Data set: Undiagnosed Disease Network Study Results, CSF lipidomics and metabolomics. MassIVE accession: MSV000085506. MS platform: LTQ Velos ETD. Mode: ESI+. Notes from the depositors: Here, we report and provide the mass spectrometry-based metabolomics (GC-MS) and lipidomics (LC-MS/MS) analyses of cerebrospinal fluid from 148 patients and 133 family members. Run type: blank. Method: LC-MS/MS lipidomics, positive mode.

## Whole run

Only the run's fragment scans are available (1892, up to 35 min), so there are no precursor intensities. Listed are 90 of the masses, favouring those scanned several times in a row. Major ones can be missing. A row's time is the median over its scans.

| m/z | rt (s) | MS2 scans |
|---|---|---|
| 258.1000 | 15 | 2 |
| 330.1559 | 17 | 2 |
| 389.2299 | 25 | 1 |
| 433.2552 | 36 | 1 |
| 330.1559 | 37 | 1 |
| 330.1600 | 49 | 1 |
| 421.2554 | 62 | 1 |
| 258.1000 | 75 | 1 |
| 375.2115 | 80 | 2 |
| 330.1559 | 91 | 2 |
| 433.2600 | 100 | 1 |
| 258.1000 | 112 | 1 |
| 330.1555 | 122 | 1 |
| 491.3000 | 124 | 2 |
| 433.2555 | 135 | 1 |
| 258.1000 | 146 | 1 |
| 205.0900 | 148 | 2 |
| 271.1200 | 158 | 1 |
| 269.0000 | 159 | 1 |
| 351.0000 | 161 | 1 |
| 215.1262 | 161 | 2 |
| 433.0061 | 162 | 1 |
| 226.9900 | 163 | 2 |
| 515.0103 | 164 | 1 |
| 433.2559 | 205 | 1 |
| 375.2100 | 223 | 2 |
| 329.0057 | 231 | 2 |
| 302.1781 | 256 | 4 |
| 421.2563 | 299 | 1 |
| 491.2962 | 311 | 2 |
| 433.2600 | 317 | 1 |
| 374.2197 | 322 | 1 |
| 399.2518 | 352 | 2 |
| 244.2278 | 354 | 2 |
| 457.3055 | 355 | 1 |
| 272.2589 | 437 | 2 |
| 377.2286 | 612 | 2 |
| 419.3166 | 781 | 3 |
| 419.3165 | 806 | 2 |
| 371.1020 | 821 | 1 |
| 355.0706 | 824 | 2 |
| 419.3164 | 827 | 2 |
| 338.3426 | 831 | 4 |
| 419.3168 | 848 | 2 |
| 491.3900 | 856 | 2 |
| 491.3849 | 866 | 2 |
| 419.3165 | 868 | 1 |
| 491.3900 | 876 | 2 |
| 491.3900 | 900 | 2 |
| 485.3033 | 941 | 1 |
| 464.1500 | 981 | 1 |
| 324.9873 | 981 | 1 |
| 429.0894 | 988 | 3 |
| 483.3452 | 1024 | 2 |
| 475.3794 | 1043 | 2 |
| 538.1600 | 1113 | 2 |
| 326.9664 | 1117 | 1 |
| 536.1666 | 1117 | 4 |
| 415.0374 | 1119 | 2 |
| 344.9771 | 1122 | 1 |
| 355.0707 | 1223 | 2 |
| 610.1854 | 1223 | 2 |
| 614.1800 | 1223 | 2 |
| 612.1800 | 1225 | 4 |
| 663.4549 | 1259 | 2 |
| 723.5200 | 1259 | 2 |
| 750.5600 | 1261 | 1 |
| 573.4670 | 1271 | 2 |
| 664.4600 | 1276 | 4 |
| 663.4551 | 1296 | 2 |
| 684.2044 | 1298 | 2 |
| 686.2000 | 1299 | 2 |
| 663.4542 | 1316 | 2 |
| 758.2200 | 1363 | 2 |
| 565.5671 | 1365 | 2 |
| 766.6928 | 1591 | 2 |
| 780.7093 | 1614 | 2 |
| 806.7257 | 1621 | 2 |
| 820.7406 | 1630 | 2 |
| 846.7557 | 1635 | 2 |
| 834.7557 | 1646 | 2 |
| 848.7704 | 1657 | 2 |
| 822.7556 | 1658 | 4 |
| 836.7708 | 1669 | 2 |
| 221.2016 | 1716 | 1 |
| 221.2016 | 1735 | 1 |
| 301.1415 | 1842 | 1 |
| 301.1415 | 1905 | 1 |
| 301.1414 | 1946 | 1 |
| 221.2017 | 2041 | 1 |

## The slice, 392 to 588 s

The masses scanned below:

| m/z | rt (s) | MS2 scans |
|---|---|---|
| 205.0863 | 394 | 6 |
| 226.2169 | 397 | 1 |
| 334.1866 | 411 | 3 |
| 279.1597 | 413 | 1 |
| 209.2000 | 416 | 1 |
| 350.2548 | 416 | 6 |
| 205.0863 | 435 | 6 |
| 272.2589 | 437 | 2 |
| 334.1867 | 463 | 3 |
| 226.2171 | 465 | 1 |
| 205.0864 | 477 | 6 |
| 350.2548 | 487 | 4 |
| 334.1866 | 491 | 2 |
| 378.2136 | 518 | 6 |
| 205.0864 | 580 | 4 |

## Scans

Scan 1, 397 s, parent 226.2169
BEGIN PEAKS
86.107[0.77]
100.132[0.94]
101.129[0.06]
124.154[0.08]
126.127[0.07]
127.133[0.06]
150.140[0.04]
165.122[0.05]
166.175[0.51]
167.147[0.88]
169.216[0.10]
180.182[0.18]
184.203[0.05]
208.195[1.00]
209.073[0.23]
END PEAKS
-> Best ion formula, uncertain: C14H28NO+. A better scan would help confirm this. Some main peaks are unassigned, so the spectrum may be mixed.

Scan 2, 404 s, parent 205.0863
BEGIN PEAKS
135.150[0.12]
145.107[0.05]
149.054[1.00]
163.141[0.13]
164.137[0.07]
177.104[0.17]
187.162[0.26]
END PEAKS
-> Best ion formula, uncertain: C12H13O3+. A better scan would help confirm this. Some main peaks are unassigned, so the spectrum may be mixed.

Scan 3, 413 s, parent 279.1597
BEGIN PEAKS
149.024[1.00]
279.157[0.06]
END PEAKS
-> Likely formula C16H22O4 ([M+H]+, ion C16H23O4+). Likely class: Benzene and substituted derivatives.
Peaks: 149.024 = C8H5O3+ | 279.157 = C16H23O4+ precursor
Chance of each structure for C16H22O4 [M+H]+: Dibutyl phthalate, CCCCOC(=O)c1ccccc1C(=O)OCCCC 0.30 | Diisobutyl phthalate, CC(C)COC(=O)c1ccccc1C(=O)OCC(C)C 0.06 | Octyl hydrogen phthalate, CCCCCCCCOC(=O)c1ccccc1C(=O)O 0.05 | something else 0.59

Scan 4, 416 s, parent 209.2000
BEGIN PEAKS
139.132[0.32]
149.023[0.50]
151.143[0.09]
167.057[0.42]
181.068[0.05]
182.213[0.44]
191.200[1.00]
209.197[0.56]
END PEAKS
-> Likely siloxane background ion. A better scan would help confirm this.

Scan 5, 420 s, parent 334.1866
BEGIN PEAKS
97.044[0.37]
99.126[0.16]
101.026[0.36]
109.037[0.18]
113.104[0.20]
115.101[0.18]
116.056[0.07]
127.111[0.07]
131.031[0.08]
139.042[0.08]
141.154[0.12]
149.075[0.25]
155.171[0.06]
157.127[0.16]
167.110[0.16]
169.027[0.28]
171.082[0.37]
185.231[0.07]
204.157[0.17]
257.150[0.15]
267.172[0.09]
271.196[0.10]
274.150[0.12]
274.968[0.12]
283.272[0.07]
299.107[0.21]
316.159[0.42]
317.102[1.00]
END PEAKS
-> Best ion formula, uncertain: C15H28NO7+. A better scan would help confirm this. Some main peaks are unassigned, so the spectrum may be mixed.

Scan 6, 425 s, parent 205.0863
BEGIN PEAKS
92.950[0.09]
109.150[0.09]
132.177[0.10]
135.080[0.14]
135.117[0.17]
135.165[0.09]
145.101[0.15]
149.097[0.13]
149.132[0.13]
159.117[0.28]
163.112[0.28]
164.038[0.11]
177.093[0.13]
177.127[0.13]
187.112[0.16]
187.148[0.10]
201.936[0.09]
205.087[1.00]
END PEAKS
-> Best ion formula, uncertain: C12H13O3+. A better scan would help confirm this.

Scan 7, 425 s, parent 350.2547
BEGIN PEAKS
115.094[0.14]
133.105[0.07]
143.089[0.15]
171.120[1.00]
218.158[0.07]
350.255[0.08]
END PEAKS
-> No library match. Candidate ion formulas, none certain: C18H40NOS2+ 0.13.

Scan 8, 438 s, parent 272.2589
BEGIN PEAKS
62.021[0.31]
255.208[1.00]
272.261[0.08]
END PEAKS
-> Best ion formula, uncertain: C16H34NO2+. Some main peaks are unassigned, so the spectrum may be mixed.

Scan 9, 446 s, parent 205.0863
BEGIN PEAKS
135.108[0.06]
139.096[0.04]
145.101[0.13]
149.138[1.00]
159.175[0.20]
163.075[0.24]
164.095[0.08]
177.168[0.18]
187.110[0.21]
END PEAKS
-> Best ion formula, uncertain: C12H13O3+. A better scan would help confirm this. Some main peaks are unassigned, so the spectrum may be mixed.

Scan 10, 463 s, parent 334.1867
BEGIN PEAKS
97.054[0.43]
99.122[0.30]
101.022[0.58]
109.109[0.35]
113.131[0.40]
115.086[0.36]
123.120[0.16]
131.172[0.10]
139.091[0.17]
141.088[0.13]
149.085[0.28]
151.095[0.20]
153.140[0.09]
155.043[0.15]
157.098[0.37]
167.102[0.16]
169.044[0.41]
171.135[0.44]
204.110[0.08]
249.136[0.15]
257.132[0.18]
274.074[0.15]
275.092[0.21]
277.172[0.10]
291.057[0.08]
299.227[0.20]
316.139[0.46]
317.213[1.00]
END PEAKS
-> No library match. No formula scored well. Fragments with one fitting formula: 153.140 C9H17N2+, 115.086 C5H11N2O+.

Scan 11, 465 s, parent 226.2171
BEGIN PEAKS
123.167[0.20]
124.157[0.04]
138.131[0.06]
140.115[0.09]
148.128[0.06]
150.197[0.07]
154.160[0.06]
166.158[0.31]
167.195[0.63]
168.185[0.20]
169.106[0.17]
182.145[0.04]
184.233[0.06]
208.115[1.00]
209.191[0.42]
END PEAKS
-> Best ion formula, uncertain: C14H28NO+. Some main peaks are unassigned, so the spectrum may be mixed.

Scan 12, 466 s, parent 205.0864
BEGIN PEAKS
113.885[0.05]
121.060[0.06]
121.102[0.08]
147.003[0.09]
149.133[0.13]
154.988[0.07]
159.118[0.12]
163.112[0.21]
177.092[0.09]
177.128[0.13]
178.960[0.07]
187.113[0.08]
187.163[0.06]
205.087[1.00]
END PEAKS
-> Best ion formula, uncertain: C12H13O3+. A better scan would help confirm this.

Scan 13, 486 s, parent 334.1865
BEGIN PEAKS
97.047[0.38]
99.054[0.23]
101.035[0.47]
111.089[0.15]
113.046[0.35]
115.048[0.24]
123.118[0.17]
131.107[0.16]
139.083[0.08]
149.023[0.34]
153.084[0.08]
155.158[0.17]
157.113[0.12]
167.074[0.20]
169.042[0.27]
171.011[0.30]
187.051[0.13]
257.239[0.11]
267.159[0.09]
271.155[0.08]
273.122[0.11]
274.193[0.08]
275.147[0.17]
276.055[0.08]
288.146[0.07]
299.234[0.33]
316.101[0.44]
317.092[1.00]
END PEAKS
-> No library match. No formula scored well. Mass differences fit C8H13NO5 to 131.107. Fragments with one fitting formula: 123.118 C9H15+.

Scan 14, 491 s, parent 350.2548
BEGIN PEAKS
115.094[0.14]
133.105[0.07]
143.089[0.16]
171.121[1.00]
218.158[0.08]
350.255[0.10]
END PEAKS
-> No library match. Candidate ion formulas, none certain: C18H40NOS2+ 0.14.

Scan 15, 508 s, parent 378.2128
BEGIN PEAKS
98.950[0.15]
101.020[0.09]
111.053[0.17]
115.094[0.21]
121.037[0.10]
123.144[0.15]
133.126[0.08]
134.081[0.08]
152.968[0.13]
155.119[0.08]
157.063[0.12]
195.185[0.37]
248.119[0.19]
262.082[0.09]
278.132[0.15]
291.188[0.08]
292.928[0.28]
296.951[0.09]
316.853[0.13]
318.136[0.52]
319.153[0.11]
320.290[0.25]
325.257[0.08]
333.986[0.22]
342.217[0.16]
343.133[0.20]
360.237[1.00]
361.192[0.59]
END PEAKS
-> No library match. No formula scored well. Fragments with one fitting formula: 155.119 C8H15N2O+, 134.081 C5H12NO3+.

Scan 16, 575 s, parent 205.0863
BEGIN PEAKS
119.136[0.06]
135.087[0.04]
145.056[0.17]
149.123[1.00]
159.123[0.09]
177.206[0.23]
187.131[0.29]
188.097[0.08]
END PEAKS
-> Composition C12H13O3+; not identified further. A better scan would help confirm this. Some main peaks are unassigned, so the spectrum may be mixed.

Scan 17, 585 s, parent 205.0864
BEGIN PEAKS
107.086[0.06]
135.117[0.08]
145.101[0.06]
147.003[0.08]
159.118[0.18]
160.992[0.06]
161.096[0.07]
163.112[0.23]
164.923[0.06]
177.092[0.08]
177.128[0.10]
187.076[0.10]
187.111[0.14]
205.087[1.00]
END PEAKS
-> Best ion formula, uncertain: C12H13O3+. A better scan would help confirm this.

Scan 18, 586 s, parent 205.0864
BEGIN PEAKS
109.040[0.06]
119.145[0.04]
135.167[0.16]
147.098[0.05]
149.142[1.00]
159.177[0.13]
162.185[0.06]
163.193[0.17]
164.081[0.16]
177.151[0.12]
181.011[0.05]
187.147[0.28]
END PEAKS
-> Best ion formula, uncertain: C12H13O3+. A better scan would help confirm this. Some main peaks are unassigned, so the spectrum may be mixed.

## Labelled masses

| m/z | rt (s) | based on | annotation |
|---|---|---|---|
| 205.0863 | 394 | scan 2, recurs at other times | tentatively C12H13O3+ (the spectrum may be mixed) (perhaps background, or a peak's tail) |
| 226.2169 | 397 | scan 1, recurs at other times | tentatively C14H28NO+ (the spectrum may be mixed) (perhaps background, or a peak's tail) |
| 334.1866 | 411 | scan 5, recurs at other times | tentatively C15H28NO7+ (the spectrum may be mixed) (perhaps background, or a peak's tail) |
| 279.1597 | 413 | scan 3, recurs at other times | probably C16H22O4 [M+H]+ (perhaps background, or a peak's tail) |
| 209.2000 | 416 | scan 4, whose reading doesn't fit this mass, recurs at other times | not assigned (perhaps background, or a peak's tail) |
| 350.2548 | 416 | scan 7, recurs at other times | not assigned (perhaps background, or a peak's tail) |
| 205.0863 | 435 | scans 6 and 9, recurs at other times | tentatively C12H13O3+ (perhaps background, or a peak's tail) |
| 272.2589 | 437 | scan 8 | tentatively C16H34NO2+ (the spectrum may be mixed) |
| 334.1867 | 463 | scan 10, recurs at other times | not assigned (perhaps background, or a peak's tail) |
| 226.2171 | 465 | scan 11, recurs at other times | tentatively C14H28NO+ (the spectrum may be mixed) (perhaps background, or a peak's tail) |
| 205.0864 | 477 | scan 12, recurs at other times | tentatively C12H13O3+ (perhaps background, or a peak's tail) |
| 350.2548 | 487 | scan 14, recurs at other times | not assigned (perhaps background, or a peak's tail) |
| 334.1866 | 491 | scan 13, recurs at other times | not assigned (perhaps background, or a peak's tail) |
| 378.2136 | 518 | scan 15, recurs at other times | not assigned (perhaps background, or a peak's tail) |
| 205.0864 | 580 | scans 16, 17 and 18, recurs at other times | probably C12H13O3+ (the spectrum may be mixed) (perhaps background, or a peak's tail) |